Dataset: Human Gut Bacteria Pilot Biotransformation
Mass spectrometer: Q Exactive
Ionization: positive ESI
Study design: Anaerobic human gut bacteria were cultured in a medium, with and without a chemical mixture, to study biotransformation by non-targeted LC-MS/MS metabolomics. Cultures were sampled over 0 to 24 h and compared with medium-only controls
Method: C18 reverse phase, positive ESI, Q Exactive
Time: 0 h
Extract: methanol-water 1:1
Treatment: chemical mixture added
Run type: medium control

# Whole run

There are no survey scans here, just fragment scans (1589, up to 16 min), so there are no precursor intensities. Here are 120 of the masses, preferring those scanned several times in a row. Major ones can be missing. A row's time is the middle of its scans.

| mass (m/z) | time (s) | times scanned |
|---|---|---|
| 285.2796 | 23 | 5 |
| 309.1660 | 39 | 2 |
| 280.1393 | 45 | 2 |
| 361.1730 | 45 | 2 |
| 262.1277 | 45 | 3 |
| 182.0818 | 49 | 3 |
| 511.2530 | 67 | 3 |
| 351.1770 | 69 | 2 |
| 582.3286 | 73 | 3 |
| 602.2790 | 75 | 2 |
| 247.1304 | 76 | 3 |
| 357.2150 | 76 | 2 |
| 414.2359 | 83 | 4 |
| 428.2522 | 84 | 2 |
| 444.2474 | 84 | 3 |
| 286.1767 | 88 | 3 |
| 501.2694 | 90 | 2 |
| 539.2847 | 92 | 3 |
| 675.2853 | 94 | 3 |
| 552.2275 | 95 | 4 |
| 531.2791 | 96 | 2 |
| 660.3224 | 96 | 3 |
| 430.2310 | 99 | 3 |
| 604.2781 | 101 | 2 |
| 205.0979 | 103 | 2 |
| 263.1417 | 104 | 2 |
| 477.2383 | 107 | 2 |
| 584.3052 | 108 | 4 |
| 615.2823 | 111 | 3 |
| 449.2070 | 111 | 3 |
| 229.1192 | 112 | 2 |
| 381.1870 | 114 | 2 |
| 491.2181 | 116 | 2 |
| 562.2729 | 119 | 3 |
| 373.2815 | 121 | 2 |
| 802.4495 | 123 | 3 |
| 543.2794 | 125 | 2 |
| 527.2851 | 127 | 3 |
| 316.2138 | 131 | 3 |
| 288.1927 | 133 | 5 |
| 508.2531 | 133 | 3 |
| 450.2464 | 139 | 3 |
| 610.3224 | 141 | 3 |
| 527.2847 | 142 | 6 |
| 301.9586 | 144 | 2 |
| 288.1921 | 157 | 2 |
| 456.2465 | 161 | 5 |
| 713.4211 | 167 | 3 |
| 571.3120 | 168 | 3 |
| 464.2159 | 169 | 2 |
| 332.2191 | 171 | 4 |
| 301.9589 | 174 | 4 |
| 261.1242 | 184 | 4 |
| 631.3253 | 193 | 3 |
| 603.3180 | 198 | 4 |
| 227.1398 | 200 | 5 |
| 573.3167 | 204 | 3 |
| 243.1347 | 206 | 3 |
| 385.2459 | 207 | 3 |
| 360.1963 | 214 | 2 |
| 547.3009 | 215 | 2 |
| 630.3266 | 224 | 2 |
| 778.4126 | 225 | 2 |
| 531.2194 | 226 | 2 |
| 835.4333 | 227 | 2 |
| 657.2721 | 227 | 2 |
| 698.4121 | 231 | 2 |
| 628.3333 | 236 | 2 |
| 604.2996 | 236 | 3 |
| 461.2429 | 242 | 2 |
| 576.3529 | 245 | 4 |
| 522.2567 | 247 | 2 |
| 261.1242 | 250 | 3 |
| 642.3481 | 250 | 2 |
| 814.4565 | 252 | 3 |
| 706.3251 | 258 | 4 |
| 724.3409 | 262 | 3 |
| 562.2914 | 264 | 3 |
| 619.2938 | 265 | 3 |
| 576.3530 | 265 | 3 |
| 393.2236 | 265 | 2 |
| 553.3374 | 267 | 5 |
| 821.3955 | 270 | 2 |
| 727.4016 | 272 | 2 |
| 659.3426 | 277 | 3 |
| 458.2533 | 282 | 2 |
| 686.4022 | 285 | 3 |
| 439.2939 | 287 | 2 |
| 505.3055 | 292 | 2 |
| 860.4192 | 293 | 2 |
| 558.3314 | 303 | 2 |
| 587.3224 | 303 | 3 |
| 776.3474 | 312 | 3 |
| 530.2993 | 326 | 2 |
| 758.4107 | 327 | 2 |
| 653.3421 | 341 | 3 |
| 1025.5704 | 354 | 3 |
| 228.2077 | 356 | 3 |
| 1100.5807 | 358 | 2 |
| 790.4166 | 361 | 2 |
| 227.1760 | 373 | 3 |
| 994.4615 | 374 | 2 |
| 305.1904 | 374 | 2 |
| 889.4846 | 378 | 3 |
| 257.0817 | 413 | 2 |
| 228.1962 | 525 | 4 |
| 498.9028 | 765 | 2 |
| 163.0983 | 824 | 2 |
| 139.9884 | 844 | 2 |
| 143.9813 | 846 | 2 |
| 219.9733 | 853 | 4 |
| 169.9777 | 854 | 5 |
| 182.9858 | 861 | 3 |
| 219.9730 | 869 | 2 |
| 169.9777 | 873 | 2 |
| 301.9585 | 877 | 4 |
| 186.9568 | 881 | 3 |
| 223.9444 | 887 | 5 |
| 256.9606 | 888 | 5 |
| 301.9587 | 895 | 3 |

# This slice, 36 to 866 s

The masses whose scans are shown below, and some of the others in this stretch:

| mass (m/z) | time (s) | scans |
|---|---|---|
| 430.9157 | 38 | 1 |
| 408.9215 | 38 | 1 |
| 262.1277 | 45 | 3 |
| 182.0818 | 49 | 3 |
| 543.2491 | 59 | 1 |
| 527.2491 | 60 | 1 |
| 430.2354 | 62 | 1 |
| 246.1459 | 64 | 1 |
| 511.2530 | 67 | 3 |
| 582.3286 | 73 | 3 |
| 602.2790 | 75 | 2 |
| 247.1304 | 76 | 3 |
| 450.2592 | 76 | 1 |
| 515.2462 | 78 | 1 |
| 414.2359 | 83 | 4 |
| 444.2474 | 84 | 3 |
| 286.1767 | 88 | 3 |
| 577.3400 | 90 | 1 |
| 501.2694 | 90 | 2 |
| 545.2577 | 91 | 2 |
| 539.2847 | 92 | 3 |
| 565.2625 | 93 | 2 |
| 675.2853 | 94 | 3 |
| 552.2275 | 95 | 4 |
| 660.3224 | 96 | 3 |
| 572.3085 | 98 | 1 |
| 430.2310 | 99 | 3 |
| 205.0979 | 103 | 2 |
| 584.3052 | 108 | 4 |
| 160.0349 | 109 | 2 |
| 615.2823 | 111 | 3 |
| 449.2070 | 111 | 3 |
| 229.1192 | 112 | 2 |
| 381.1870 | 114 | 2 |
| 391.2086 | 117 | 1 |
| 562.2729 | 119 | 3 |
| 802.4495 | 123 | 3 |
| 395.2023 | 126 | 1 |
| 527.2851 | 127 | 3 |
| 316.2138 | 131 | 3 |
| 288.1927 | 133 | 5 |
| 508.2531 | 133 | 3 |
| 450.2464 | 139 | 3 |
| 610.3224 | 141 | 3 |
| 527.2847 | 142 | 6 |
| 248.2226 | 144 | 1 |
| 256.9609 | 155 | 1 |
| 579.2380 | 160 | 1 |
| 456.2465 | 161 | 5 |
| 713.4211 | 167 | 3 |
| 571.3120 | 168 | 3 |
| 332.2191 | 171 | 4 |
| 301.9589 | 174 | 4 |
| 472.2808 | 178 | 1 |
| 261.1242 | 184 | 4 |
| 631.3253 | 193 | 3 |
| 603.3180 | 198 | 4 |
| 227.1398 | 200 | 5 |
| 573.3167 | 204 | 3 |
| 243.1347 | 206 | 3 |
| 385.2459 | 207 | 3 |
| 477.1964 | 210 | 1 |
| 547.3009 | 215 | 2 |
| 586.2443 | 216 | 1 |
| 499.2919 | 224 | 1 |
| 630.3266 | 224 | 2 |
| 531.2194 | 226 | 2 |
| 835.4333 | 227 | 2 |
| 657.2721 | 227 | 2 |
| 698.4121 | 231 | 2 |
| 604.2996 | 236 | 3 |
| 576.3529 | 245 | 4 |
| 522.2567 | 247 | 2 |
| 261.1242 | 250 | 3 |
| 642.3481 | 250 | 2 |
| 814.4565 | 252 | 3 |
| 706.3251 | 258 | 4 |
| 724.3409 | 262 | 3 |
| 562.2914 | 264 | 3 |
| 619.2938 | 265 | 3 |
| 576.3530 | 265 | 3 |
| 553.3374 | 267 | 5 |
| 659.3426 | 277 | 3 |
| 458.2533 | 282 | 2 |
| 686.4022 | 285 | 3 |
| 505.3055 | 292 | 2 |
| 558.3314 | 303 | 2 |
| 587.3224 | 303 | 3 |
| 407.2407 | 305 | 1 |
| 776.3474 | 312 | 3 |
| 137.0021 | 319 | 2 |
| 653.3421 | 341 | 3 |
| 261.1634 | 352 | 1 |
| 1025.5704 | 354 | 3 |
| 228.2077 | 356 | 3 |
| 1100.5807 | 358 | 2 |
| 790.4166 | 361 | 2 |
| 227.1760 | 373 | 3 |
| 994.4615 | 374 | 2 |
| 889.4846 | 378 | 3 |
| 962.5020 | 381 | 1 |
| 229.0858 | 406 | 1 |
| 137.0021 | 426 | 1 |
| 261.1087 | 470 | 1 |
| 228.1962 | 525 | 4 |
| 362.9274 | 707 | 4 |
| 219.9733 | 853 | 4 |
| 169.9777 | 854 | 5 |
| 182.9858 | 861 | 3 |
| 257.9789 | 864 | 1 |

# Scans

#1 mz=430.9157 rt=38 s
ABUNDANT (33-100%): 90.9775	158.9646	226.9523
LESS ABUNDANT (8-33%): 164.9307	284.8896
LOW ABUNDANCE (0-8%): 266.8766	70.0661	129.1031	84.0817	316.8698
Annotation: Reads as salt cluster ion. Estimated probability 0.84.

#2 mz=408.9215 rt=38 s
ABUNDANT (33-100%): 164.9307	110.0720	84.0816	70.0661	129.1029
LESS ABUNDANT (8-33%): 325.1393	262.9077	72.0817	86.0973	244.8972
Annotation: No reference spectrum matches. No confident formula. Small ions: 129.1029 C6H13N2O+, 110.0720 C5H8N3+, 86.0973 C5H12N+, 84.0816 C5H10N+. Possible markers: 110.0720 (histidine immonium), 86.0973 (leucine or isoleucine immonium), 84.0816 (lysine or pipecolate immonium).

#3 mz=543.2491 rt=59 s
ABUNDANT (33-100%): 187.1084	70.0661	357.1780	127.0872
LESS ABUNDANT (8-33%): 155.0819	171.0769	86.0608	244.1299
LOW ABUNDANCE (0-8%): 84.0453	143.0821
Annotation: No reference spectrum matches. No confident formula. Small ions: 171.0769 C7H11N2O3+, 155.0819 C7H11N2O2+, 143.0821 C6H11N2O2+, 127.0872 C6H11N2O+, 86.0608 C4H8NO+.

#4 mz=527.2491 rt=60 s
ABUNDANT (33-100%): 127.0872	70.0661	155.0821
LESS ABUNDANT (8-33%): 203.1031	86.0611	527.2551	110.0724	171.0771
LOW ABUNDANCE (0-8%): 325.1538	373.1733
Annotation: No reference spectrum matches. No confident formula. Small ions: 171.0771 C7H11N2O3+, 155.0821 C7H11N2O2+, 127.0872 C6H11N2O+.

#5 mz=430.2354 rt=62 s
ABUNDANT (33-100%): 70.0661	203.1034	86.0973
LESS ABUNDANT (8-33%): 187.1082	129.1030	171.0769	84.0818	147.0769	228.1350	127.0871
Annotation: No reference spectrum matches. No confident formula. Small ions: 171.0769 C7H11N2O3+, 147.0769 C5H11N2O3+, 129.1030 C6H13N2O+, 127.0871 C6H11N2O+.

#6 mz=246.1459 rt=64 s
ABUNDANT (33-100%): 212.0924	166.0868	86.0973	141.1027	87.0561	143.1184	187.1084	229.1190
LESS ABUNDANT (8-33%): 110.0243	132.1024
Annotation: Ion C10H20N3O4+, likely [M+H]+ of C10H19N3O4; structure open. Estimated probability 0.98. Class: Carboxylic acids and derivatives.
Chance of each structure for C10H19N3O4 [M+H]+: Asparaginyl-Isoleucine, CCC(C)C(NC(=O)C(N)CC(N)=O)C(=O)O (18%); Asn-Leu, CC(C)CC(NC(=O)C(N)CC(N)=O)C(=O)O (4%); not listed (78%)
Peaks: m/z 229.1190 C10H17N2O4+; m/z 187.1084 C8H15N2O3+; m/z 166.0868 C9H12NO2+; m/z 143.1184 C7H15N2O+; m/z 141.1027 C7H13N2O+; m/z 132.1024 C6H14NO2+; m/z 110.0243 C5H4NO2+; m/z 87.0561 C3H7N2O+; m/z 86.0973 C5H12N+

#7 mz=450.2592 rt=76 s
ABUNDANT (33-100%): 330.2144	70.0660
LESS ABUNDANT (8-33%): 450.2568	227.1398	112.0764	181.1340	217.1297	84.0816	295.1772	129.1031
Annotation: Best ion formula, uncertain: C18H36N5O8+. Estimated probability 0.52.
Peaks: m/z 450.2568 precursor; m/z 330.2144 C14H28N5O4+; m/z 295.1772 C13H27O7+; m/z 227.1398 C11H19N2O3+; m/z 217.1297 C8H17N4O3+; m/z 181.1340 C10H17N2O+; m/z 129.1031 C6H13N2O+; m/z 112.0764 C6H10NO+; m/z 84.0816 C5H10N+; m/z 70.0660 C4H8N+

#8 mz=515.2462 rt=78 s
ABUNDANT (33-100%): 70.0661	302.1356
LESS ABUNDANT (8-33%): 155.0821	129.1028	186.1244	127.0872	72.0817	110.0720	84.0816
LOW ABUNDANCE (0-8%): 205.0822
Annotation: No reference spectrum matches. No confident formula. Small ions: 155.0821 C7H11N2O2+, 129.1028 C6H13N2O+, 127.0872 C6H11N2O+, 110.0720 C5H8N3+, 84.0816 C5H10N+.

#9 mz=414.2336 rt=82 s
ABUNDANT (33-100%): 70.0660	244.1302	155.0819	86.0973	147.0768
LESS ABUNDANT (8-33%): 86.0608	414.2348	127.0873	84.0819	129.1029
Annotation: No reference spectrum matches. No confident formula. Small ions: 155.0819 C7H11N2O2+, 147.0768 C5H11N2O3+, 129.1029 C6H13N2O+, 127.0873 C6H11N2O+, 86.0973 C5H12N+, 86.0608 C4H8NO+. Possible markers: 86.0973 (leucine or isoleucine immonium).

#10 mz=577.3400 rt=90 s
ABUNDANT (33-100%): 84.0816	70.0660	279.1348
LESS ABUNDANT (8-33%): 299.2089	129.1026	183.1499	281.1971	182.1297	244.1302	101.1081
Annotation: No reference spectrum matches. No confident formula. Small ions: 129.1026 C6H13N2O+, 101.1081 C5H13N2+, 84.0816 C5H10N+. Possible markers: 84.0816 (lysine or pipecolate immonium).

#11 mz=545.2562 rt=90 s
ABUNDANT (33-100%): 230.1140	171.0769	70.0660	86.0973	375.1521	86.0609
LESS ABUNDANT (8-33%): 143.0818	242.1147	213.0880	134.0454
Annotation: Ion C22H37N6O10+, likely [M+H]+ of C22H36N6O10; structure open. A better scan would help confirm this. Estimated probability 0.82.
Peaks: m/z 375.1521 C14H23N4O8+; m/z 242.1147 C10H16N3O4+; m/z 230.1140 C9H16N3O4+; m/z 213.0880 C9H13N2O4+; m/z 171.0769 C7H11N2O3+; m/z 143.0818 C6H11N2O2+; m/z 134.0454 C4H8NO4+; m/z 86.0973 C5H12N+; m/z 86.0609 C4H8NO+; m/z 70.0660 C4H8N+

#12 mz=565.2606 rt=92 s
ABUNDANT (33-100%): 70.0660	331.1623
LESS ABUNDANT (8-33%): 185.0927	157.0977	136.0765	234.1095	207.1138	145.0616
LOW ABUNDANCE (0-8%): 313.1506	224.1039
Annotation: Best ion formula, uncertain: C23H38N6NaO9+. This ion alone may not settle the call. Estimated probability 0.62.
Peaks: m/z 331.1623 C13H23N4O6+; m/z 313.1506 C12H25O9+; m/z 234.1095 C8H16N3O5+; m/z 224.1039 C10H14N3O3+; m/z 207.1138 C11H15N2O2+; m/z 185.0927 C8H13N2O3+; m/z 157.0977 C7H13N2O2+; m/z 145.0616 C5H9N2O3+; m/z 136.0765 C8H10NO+; m/z 70.0660 C4H8N+

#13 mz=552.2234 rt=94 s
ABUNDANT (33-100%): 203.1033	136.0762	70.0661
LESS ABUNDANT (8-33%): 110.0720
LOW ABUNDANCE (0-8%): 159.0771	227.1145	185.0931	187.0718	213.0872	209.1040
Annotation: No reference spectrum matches. No confident formula. Small ions: 159.0771 C6H11N2O3+, 136.0762 C8H10NO+, 110.0720 C5H8N3+. Possible markers: 136.0762 (tyrosine immonium), 110.0720 (histidine immonium).

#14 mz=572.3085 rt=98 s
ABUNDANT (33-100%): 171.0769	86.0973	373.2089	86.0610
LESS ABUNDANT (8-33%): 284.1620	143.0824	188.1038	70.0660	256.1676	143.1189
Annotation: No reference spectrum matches. No confident formula. Small ions: 171.0769 C7H11N2O3+, 143.1189 C7H15N2O+, 143.0824 C6H11N2O2+, 86.0973 C5H12N+. Possible markers: 86.0973 (leucine or isoleucine immonium).

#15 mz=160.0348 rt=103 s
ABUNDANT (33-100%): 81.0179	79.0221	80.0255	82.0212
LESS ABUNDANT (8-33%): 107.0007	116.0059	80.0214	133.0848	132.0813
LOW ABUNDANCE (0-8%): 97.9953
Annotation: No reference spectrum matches. No confident formula.

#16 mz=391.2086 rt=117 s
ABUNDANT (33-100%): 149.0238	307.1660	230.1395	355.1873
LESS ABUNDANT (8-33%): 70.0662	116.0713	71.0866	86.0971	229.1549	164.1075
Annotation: Ion C17H31N2O8+, likely [M+H]+ of C17H30N2O8; structure open. Estimated probability 0.92. Class: Carboxylic acids and derivatives. A better scan would help confirm this.
Chance of each structure for C17H30N2O8 [M+H]+: CC(C)CC(NCC(=O)C(O)C(O)C(O)CO)C(=O)N1CCCC1C(=O)O (in silico) (13%); not listed (87%)
Peaks: m/z 355.1873 C17H27N2O6+; m/z 307.1660 C16H23N2O4+; m/z 230.1395 C11H20NO4+; m/z 229.1549 C11H21N2O3+; m/z 164.1075 C10H14NO+; m/z 149.0238 C8H5O3+; m/z 116.0713 C5H10NO2+; m/z 86.0971 C5H12N+; m/z 71.0866 C5H11+; m/z 70.0662 C4H8N+

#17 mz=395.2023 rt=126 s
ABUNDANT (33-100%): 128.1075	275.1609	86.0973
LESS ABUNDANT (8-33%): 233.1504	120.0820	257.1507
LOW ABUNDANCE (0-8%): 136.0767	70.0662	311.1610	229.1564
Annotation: Best ion formula, uncertain: C16H31N2O9+. Estimated probability 0.64.
Peaks: m/z 311.1610 C15H23N2O5+; m/z 275.1609 C12H23N2O5+; m/z 257.1507 C12H21N2O4+; m/z 233.1504 C10H21N2O4+; m/z 229.1564 C11H21N2O3+; m/z 136.0767 C8H10NO+; m/z 128.1075 C7H14NO+; m/z 120.0820 C8H10N+; m/z 86.0973 C5H12N+; m/z 70.0662 C4H8N+

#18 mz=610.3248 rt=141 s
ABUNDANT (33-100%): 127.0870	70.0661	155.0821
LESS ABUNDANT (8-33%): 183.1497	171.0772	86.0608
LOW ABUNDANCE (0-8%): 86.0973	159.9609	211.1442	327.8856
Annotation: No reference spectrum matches. No confident formula. Small ions: 171.0772 C7H11N2O3+, 155.0821 C7H11N2O2+, 127.0870 C6H11N2O+, 86.0608 C4H8NO+.

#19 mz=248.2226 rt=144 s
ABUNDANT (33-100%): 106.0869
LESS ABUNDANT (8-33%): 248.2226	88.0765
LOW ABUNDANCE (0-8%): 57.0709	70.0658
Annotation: Ion C13H30NO3+, likely [M+H]+ of C13H29NO3; structure open. Estimated probability 0.82.
Peaks: m/z 248.2226 precursor; m/z 106.0869 C4H12NO2+; m/z 88.0765 C4H10NO+; m/z 57.0709 C4H9+

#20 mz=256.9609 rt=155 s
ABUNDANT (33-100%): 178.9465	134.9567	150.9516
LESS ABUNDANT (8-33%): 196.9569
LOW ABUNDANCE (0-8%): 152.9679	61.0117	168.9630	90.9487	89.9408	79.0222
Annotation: Reads as inorganic or metal-containing ion. Estimated probability 0.80.

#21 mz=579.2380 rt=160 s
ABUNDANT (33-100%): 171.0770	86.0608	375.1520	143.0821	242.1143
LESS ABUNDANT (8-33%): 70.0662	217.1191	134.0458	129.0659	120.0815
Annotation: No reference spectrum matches. No confident formula. Small ions: 171.0770 C7H11N2O3+, 143.0821 C6H11N2O2+, 129.0659 C5H9N2O2+, 120.0815 C8H10N+, 86.0608 C4H8NO+.

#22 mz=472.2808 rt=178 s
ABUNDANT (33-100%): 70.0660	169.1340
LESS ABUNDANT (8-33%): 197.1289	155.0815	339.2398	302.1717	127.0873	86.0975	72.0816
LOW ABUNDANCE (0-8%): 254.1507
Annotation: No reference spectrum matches. No confident formula. Small ions: 169.1340 C9H17N2O+, 127.0873 C6H11N2O+, 72.0816 C4H10N+.

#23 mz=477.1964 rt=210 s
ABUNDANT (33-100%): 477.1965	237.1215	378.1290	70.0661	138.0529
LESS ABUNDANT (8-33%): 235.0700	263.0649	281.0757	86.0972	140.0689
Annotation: Ion C20H30N4NaO8+, likely [M+Na]+ of C20H30N4O8; structure open. Estimated probability 0.89.
Chance of each structure for C20H30N4O8 [M+Na]+: CC(C)C(NC(=O)C1CCCN1C(=O)C(CCC(=O)O)NC(=O)C1CCC(=O)N1)C(=O)O (in silico) (19%); not listed (81%)
Peaks: m/z 477.1965 precursor; m/z 378.1290 C15H21N3NaO7+; m/z 281.0757 C10H14N2NaO6+; m/z 263.0649 C10H12N2NaO5+; m/z 237.1215 C10H18N2NaO3+; m/z 235.0700 C9H12N2NaO4+; m/z 140.0689 C5H11NNaO2+; m/z 138.0529 C5H9NNaO2+; m/z 86.0972 C5H12N+; m/z 70.0661 C4H8N+

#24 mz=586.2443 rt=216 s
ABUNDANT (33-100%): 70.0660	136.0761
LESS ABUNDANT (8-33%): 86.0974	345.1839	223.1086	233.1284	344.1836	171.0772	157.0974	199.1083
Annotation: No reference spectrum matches. No confident formula. Small ions: 171.0772 C7H11N2O3+, 157.0974 C7H13N2O2+, 136.0761 C8H10NO+. Possible markers: 136.0761 (tyrosine immonium).

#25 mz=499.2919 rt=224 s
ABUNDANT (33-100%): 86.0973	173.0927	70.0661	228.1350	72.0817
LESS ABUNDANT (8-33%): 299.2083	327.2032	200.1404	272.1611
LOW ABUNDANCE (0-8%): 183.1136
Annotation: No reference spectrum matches. No confident formula. Small ions: 173.0927 C7H13N2O3+, 86.0973 C5H12N+. Possible markers: 86.0973 (leucine or isoleucine immonium).

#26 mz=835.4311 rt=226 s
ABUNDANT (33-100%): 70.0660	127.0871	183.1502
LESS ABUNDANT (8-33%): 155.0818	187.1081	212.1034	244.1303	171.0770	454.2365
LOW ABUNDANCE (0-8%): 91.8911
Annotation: Ion C37H59N10O12+, likely [M+H]+ of C37H58N10O12; structure open. Estimated probability 0.73.
Peaks: m/z 244.1303 C10H18N3O4+; m/z 212.1034 C9H14N3O3+; m/z 187.1081 C8H15N2O3+; m/z 183.1502 C10H19N2O+; m/z 171.0770 C7H11N2O3+; m/z 155.0818 C7H11N2O2+; m/z 127.0871 C6H11N2O+; m/z 70.0660 C4H8N+

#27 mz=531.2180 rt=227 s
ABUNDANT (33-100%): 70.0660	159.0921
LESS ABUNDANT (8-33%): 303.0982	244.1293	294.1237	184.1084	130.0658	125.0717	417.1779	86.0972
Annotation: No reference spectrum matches. No confident formula. Small ions: 159.0921 C10H11N2+, 130.0658 C9H8N+, 125.0717 C6H9N2O+, 86.0972 C5H12N+. Possible markers: 159.0921 (tryptophan immonium).

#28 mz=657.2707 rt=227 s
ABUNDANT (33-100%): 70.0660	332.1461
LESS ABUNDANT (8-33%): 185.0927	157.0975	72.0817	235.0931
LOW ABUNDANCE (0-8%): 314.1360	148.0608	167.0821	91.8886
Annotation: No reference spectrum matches. No confident formula. Small ions: 157.0975 C7H13N2O2+, 148.0608 C5H10NO4+.

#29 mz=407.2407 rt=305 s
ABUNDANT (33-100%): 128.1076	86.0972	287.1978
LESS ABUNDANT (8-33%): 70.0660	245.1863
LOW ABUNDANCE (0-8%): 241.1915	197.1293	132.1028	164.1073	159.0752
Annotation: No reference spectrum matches. Formula candidates: C18H35N2O8+, score 0.55. If C18H35N2O8+: assigned product ions: 287.1978 C14H27N2O4+, 245.1863 C12H25N2O3+, 241.1915 C13H25N2O2+, 197.1293 C10H17N2O2+, 164.1073 C10H14NO+, 132.1028 C6H14NO2+, 128.1076 C7H14NO+, 86.0972 C5H12N+, 70.0660 C4H8N+. Precursor loses C6H10O5 to 245.1863.

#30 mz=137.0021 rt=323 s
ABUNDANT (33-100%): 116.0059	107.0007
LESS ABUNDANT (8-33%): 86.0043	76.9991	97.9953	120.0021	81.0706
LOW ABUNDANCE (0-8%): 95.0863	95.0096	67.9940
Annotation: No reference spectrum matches. No confident formula.

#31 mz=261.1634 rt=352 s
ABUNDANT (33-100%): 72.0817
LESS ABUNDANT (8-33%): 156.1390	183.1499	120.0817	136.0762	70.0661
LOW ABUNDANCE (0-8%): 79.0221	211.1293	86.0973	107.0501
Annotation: Best ion formula, uncertain: C15H21N2O2+. Estimated probability 0.59.
Peaks: m/z 156.1390 C9H18NO+; m/z 136.0762 C8H10NO+; m/z 120.0817 C8H10N+; m/z 107.0501 C7H7O+; m/z 86.0973 C5H12N+; m/z 72.0817 C4H10N+; m/z 70.0661 C4H8N+

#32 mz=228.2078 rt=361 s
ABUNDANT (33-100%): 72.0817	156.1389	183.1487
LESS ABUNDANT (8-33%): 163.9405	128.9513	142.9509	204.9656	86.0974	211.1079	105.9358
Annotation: Ion formula C12H26N3O+; adduct and structure open. A better scan would help confirm this. Estimated probability 0.94.
Peaks: m/z 156.1389 C9H18NO+; m/z 86.0974 C5H12N+; m/z 72.0817 C4H10N+

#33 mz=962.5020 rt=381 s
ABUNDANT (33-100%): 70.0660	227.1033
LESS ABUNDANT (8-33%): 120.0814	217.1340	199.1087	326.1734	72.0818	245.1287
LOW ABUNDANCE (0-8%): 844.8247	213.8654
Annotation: Ion C48H68N9O12+, likely [M+H]+ of C48H67N9O12; structure open. Estimated probability 0.89.
Chance of each structure for C48H67N9O12 [M+H]+: CC(NC(=O)C(N)C(C)C)C(=O)N1CCCC1C(=O)NC(Cc1ccccc1)C(=O)N1CCCC1C(=O)NC(CCC(=O)O)C(=O)NC(C(=O)NC(Cc1ccccc1)C(=O)NCC(=O)O)C(C)C (in silico) (10%); not listed (90%)
Peaks: m/z 245.1287 C14H17N2O2+; m/z 227.1033 C10H15N2O4+; m/z 217.1340 C13H17N2O+; m/z 199.1087 C9H15N2O3+; m/z 120.0814 C8H10N+; m/z 72.0818 C4H10N+; m/z 70.0660 C4H8N+

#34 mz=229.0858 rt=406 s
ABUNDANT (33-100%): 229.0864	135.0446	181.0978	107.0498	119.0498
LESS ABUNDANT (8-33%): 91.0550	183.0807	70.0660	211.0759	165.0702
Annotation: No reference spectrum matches. No confident formula. Precursor loses H2O to 211.0759, CH2O2 to 183.0807, CH2O2 + H2O to 165.0702. Small ions: 107.0498 C7H7O+, 91.0550 C7H7+. Possible markers: 91.0550 (benzyl or tropylium).

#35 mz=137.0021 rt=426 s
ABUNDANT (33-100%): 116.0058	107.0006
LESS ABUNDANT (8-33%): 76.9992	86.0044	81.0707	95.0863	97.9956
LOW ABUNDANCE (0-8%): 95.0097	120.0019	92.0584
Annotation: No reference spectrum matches. No confident formula.

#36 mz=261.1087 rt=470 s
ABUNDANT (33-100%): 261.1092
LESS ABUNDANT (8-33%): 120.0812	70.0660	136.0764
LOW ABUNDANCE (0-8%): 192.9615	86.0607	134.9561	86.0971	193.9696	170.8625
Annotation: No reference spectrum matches. No confident formula. Small ions: 86.0971 C5H12N+, 86.0607 C4H8NO+. Possible markers: 86.0971 (leucine or isoleucine immonium).

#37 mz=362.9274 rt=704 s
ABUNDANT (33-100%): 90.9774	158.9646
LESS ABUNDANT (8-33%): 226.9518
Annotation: Reads as salt cluster ion. Estimated probability 0.80.

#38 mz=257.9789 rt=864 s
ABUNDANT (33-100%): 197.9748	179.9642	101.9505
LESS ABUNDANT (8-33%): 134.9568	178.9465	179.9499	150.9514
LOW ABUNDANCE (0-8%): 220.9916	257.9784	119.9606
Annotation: Reads as inorganic or metal-containing ion. Estimated probability 0.80.

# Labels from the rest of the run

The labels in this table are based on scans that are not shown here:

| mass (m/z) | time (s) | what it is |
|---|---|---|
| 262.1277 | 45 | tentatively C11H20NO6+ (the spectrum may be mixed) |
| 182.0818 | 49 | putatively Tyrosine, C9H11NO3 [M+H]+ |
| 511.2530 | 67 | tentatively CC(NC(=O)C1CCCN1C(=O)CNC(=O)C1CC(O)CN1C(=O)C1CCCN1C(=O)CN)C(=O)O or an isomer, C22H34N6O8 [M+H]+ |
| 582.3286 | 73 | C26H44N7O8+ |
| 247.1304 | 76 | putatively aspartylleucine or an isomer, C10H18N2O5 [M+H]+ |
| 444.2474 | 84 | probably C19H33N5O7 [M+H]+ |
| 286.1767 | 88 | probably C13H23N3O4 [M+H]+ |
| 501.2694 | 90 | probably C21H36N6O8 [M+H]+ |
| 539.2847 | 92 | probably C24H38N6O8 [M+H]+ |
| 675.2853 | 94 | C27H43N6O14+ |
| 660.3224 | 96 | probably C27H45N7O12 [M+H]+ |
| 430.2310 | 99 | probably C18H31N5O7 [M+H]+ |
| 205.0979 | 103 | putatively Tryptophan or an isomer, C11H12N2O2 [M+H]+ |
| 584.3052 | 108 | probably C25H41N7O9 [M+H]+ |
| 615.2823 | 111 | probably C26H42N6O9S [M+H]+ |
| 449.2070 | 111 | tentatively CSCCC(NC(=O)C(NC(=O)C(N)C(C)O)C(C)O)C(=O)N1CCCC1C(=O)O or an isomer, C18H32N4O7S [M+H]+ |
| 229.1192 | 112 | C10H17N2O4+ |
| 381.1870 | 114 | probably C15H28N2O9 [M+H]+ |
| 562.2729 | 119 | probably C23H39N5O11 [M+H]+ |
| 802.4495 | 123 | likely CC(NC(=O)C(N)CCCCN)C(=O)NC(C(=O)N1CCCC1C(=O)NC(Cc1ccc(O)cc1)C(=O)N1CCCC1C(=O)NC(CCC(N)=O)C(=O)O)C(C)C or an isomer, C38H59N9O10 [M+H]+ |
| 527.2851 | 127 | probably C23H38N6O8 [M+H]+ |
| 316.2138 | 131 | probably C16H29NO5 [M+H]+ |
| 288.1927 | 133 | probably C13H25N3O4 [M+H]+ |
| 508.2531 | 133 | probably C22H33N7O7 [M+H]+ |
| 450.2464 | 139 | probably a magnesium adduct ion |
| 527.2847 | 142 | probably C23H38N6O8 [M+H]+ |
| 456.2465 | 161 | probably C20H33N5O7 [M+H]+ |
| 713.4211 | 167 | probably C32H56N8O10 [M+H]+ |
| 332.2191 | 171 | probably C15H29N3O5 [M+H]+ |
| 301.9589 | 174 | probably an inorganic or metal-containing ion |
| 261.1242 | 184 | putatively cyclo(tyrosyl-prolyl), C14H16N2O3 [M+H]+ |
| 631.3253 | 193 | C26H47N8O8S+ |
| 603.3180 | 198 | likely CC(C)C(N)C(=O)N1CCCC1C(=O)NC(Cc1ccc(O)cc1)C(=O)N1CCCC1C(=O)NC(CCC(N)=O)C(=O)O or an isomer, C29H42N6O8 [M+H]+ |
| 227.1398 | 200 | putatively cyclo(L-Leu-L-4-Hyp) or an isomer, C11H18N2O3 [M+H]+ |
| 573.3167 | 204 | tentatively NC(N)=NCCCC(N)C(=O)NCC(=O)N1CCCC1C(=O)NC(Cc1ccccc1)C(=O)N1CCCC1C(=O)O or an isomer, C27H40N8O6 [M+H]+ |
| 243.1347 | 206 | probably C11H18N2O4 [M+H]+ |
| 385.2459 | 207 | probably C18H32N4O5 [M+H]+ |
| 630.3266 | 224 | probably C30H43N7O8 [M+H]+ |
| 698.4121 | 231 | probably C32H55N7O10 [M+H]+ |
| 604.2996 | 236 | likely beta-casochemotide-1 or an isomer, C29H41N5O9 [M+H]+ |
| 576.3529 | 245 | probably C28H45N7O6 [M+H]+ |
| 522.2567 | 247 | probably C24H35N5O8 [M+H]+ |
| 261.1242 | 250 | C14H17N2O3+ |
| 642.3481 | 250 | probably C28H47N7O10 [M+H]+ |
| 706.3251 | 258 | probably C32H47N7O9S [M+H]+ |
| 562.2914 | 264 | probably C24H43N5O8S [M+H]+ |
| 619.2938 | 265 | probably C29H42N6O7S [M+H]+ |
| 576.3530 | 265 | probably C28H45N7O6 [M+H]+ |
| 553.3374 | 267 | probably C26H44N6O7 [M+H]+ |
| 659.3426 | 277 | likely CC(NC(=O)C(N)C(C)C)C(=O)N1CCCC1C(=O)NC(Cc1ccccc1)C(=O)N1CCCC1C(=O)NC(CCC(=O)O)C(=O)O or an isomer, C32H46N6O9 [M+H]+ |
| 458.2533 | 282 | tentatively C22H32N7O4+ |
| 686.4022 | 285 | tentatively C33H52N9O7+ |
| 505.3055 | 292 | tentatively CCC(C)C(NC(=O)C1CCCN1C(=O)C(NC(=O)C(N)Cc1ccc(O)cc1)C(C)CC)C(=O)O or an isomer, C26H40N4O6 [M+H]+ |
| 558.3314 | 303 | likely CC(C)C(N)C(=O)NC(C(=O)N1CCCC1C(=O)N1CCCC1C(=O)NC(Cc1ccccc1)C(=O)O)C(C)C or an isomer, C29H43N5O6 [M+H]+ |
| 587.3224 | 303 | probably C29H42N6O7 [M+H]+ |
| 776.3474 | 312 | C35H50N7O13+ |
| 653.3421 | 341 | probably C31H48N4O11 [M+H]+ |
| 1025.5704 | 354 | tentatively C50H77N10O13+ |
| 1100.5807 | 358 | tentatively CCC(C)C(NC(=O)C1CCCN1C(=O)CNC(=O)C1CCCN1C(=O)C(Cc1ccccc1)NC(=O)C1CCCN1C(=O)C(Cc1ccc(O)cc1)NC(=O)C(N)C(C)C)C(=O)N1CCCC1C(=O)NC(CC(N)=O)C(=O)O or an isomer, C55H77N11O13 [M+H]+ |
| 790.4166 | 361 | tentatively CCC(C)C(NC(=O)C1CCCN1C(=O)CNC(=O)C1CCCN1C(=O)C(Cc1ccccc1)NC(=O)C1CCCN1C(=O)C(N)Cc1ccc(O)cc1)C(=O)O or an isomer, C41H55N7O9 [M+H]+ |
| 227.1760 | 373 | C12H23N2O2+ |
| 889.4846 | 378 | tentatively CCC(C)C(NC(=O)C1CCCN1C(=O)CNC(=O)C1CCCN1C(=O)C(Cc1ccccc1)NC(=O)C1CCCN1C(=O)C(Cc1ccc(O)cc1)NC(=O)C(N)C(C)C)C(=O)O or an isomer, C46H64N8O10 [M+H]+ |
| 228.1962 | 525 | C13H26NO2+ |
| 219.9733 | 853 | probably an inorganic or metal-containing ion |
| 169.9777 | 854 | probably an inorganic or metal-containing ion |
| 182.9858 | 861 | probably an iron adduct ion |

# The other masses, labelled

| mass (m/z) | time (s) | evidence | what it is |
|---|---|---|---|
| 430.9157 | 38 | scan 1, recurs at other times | probably a salt cluster ion (perhaps background, or a peak's tail) |
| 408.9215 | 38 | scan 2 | not assigned |
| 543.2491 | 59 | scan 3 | not assigned |
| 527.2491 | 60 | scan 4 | not assigned |
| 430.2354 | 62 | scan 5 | not assigned |
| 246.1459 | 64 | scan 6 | probably C10H19N3O4 [M+H]+ |
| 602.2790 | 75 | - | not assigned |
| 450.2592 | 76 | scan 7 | tentatively C18H36N5O8+ |
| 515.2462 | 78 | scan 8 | not assigned |
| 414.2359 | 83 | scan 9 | not assigned |
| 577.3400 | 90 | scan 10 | not assigned |
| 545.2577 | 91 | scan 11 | probably C22H36N6O10 [M+H]+ |
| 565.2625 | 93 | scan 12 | tentatively C23H38N6NaO9+ |
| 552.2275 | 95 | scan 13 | not assigned |
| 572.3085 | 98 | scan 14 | not assigned |
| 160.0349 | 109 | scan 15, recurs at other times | not assigned (perhaps background, or a peak's tail) |
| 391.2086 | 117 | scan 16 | probably C17H30N2O8 [M+H]+ |
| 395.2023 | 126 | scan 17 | tentatively C16H31N2O9+ |
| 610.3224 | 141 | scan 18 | not assigned |
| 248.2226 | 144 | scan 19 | probably C13H29NO3 [M+H]+ |
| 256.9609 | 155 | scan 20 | probably an inorganic or metal-containing ion |
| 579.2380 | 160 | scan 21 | not assigned |
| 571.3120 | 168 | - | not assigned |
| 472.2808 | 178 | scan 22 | not assigned |
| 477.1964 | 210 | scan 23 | probably C20H30N4O8 [M+Na]+ |
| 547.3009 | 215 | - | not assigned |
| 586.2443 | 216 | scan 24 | not assigned |
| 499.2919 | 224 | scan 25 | not assigned |
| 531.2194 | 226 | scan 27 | not assigned |
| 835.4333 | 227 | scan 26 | probably C37H58N10O12 [M+H]+ |
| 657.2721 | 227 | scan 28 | not assigned |
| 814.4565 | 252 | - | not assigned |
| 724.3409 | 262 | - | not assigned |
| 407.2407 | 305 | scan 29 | not assigned |
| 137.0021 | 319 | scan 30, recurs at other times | not assigned (perhaps background, or a peak's tail) |
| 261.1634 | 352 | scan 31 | tentatively C15H21N2O2+ |
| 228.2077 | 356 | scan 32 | probably C12H26N3O+ |
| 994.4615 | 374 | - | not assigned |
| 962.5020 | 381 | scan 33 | probably C48H67N9O12 [M+H]+ |
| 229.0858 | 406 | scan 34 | not assigned |
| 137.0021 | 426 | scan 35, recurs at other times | not assigned (perhaps background, or a peak's tail) |
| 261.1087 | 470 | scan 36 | not assigned |
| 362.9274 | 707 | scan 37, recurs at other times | probably a salt cluster ion (perhaps background, or a peak's tail) |
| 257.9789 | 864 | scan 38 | probably an inorganic or metal-containing ion |